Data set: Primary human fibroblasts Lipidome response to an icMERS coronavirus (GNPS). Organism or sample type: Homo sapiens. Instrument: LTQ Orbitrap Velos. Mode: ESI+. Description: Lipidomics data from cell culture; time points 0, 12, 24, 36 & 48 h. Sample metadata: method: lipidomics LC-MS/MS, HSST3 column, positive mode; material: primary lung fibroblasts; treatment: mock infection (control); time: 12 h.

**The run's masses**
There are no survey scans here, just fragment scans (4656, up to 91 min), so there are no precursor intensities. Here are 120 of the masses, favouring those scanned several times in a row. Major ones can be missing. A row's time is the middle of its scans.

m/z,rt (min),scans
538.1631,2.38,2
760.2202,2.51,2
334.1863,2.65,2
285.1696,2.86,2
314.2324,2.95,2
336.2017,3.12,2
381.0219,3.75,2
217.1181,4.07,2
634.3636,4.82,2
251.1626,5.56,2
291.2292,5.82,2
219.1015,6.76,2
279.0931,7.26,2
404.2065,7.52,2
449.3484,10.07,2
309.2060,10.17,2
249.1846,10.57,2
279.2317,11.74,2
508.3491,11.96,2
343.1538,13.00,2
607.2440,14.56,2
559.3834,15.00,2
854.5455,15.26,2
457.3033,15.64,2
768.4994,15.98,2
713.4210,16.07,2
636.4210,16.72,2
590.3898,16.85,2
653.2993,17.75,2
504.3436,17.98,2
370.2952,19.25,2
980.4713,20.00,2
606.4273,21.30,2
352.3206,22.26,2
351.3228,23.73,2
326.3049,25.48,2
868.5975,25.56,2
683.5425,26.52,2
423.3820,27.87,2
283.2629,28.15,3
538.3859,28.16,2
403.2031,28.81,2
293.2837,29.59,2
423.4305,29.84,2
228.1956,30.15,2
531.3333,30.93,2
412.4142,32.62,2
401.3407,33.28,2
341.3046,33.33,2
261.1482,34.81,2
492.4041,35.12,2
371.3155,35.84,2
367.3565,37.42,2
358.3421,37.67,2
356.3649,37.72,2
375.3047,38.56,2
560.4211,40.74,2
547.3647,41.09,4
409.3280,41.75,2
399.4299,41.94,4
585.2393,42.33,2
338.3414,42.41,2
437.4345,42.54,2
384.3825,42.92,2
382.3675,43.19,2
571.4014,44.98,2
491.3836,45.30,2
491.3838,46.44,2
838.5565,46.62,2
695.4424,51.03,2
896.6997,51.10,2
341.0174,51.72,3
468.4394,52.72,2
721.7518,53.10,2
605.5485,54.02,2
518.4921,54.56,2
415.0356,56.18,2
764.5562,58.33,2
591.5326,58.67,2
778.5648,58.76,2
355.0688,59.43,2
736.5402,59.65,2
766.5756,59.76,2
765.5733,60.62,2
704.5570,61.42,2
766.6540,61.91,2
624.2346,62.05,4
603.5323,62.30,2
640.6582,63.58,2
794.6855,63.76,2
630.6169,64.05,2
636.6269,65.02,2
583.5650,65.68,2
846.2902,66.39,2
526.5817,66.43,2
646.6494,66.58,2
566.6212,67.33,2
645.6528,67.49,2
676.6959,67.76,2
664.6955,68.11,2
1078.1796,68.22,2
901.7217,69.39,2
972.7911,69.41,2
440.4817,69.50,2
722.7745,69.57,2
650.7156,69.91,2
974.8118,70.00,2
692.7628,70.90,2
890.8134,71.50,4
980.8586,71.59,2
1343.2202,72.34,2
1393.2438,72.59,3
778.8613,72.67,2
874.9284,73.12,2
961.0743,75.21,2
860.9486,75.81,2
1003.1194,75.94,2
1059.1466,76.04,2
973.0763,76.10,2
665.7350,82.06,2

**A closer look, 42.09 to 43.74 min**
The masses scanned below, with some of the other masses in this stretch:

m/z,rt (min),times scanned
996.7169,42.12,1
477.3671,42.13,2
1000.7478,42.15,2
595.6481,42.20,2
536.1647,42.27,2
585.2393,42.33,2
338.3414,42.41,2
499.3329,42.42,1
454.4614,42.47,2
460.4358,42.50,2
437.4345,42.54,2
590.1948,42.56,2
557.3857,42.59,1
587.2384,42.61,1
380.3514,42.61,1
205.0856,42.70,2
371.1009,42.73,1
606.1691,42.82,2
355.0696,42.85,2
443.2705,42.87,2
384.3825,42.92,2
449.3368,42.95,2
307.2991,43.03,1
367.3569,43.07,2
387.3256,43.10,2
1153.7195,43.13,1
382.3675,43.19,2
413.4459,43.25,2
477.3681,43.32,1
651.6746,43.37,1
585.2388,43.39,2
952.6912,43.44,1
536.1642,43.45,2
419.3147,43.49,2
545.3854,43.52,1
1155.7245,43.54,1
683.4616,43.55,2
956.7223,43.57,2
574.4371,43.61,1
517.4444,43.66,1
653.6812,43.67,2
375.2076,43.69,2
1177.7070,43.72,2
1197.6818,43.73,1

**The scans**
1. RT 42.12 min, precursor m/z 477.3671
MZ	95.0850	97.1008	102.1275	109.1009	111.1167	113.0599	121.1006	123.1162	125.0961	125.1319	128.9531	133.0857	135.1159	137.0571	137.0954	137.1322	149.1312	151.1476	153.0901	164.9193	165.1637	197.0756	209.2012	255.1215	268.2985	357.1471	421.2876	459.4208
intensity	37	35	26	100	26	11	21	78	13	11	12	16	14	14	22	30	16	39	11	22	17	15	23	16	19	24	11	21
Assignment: Fragments with one fitting formula: 151.1476 C11H19+, 123.1162 C9H15+, 109.1009 C8H13+, 97.1008 C7H13+, 95.0850 C7H11+. Formula candidates: C28H49N2O4+, score 0.45.

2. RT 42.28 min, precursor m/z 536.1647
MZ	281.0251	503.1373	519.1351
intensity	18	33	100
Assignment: Reads as siloxane background ion. A better scan would help confirm this.

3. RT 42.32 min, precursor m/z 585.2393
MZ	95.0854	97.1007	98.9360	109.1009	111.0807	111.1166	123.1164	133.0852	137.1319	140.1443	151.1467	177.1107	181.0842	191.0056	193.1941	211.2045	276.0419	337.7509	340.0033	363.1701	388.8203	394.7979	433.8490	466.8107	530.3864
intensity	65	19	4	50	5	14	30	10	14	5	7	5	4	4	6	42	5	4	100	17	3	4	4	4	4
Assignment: Fragments with one fitting formula: 137.1319 C10H17+, 123.1164 C9H15+, 109.1009 C8H13+, 97.1007 C7H13+, 95.0854 C7H11+.

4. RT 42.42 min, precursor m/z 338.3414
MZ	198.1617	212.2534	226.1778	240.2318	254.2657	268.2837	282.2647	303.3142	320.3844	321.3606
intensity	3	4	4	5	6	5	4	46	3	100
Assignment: Composition C22H44NO+; not identified further. A better scan would help confirm this. Much of the strong signal is not assigned to this ion.

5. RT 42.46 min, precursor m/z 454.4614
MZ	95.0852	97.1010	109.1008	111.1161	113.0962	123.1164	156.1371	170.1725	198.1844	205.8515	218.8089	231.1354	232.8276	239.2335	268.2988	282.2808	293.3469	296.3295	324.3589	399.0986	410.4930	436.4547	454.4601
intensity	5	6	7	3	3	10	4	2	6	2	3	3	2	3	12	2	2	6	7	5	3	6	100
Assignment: Fragment formulas: 296.3295 C20H42N+, 268.2988 C18H38N+, 123.1164 C9H15+, 109.1008 C8H13+. Ion formula probably C29H60NO2+.

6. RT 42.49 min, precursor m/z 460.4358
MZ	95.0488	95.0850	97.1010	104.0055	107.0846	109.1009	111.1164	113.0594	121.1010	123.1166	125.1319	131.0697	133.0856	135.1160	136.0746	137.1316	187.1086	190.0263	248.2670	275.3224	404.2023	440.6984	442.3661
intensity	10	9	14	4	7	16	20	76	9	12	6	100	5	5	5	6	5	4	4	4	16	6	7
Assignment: Fragments with one fitting formula: 123.1166 C9H15+, 111.1164 C8H15+, 109.1009 C8H13+, 97.1010 C7H13+, 95.0850 C7H11+. Formula candidates: C27H58NO4+, score 0.56.

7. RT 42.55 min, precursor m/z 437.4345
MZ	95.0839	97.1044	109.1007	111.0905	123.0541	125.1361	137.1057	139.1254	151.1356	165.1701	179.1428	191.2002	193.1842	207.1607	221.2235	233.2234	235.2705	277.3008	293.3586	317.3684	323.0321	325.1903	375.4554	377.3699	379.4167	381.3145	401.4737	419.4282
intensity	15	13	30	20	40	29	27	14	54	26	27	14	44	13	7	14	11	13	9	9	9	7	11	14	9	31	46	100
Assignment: Peaks explained: 179.1428 C12H19O+, 109.1007 C8H13+. Ion formula probably C29H57O2+. Much of the strong signal is not assigned to this ion.

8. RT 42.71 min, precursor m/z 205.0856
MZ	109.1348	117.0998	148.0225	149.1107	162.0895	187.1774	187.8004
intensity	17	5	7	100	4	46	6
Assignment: Composition C12H13O3+; not identified further. A better scan would help confirm this. Much of the strong signal is not assigned to this ion.

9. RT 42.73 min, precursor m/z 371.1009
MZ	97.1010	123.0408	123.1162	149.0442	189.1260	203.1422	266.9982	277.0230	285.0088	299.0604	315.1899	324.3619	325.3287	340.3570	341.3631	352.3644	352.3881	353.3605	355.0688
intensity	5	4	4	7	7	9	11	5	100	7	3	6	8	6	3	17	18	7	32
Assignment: Reads as siloxane background ion.

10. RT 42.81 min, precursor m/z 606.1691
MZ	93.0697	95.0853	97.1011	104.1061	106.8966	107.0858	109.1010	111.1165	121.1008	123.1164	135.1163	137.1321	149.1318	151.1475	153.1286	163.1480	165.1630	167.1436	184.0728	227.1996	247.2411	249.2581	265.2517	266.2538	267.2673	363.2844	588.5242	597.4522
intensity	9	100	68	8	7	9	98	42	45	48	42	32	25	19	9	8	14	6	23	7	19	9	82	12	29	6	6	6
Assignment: Fragments with one fitting formula: 123.1164 C9H15+, 121.1008 C9H13+, 109.1010 C8H13+, 97.1011 C7H13+, 95.0853 C7H11+. Formula candidates: C21H38NO15P2+, score 0.12.

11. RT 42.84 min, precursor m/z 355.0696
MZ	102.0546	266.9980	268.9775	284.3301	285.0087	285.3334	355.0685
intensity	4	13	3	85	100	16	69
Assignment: Reads as siloxane background ion.

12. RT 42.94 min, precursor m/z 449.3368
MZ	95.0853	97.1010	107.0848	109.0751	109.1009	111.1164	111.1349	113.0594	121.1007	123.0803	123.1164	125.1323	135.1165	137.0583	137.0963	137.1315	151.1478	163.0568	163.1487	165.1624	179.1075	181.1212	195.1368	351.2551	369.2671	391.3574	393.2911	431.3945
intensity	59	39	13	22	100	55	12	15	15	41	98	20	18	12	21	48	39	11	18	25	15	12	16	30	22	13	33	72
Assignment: Fragments with one fitting formula: 123.1164 C9H15+, 111.1164 C8H15+, 109.1009 C8H13+, 97.1010 C7H13+, 95.0853 C7H11+.

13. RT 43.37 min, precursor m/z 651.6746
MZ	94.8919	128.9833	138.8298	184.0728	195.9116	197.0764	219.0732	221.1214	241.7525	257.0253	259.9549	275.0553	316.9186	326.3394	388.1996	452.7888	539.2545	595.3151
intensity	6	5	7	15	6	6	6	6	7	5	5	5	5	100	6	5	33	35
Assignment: Ion formula probably C42H87N2O2+.

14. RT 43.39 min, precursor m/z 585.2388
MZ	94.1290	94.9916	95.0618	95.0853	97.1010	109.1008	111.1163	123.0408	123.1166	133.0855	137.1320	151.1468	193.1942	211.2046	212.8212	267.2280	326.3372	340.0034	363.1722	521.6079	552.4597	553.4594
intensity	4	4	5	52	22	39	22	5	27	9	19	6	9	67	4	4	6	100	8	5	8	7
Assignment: Fragments with one fitting formula: 123.1166 C9H15+, 111.1163 C8H15+, 109.1008 C8H13+, 97.1010 C7H13+, 95.0853 C7H11+.

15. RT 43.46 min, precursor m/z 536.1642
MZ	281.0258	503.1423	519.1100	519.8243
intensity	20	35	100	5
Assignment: Reads as siloxane background ion. A better scan would help confirm this.

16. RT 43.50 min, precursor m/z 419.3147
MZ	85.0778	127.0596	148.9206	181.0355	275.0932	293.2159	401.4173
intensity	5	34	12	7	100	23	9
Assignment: Composition C26H43O4+; not identified further. A better scan would help confirm this. Much of the strong signal is not assigned to this ion.

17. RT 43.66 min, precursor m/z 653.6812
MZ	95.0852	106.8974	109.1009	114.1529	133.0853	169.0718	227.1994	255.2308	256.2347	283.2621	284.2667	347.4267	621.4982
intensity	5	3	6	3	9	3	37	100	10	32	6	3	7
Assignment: Formula candidates: C43H89O3+, score 0.61. Top candidate: [M+H]+ of C43H88O3. Under C43H89O3+: assigned product ions: 283.2621 C18H35O2+, 255.2308 C16H31O2+, 227.1994 C14H27O2+, 109.1009 C8H13+.

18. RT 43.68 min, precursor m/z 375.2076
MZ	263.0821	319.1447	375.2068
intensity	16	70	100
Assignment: Neutral losses: C4H8 to 319.1447. Formula candidates: C24H27N2O2+, score 0.18.

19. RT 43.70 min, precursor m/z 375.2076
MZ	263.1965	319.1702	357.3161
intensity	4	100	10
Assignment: Formula candidates: C24H27N2O2+, score 0.11.

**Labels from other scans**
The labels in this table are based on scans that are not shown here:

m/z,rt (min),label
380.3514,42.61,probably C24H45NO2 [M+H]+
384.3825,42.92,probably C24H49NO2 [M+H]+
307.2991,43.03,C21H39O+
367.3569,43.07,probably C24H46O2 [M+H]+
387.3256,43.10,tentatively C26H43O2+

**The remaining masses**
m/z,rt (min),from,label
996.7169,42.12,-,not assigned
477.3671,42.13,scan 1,not assigned
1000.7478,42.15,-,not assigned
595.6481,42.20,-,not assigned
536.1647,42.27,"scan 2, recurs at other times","probably a siloxane background ion (perhaps background, or a peak's tail)"
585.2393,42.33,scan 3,not assigned
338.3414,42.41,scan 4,probably C22H44NO+ (the spectrum may be mixed)
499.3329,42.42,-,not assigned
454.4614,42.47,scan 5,tentatively C29H60NO2+
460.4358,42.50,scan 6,not assigned
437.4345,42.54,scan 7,tentatively C29H57O2+ (the spectrum may be mixed)
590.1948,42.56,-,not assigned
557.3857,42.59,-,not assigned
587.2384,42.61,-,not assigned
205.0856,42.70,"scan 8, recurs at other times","probably C12H13O3+ (the spectrum may be mixed) (perhaps background, or a peak's tail)"
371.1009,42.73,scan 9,probably a siloxane background ion
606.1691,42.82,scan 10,not assigned
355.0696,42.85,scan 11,probably a siloxane background ion
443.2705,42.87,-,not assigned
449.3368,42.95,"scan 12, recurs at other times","not assigned (perhaps background, or a peak's tail)"
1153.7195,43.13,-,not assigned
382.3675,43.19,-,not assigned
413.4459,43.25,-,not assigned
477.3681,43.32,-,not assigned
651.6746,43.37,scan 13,tentatively C42H87N2O2+
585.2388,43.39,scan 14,not assigned
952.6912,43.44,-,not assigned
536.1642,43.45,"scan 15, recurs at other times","probably a siloxane background ion (perhaps background, or a peak's tail)"
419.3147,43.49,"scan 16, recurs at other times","probably C26H43O4+ (the spectrum may be mixed) (perhaps background, or a peak's tail)"
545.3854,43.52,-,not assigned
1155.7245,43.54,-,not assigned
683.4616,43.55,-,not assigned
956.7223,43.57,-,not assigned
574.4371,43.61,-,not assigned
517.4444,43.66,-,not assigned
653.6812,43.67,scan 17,not assigned
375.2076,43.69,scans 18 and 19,not assigned
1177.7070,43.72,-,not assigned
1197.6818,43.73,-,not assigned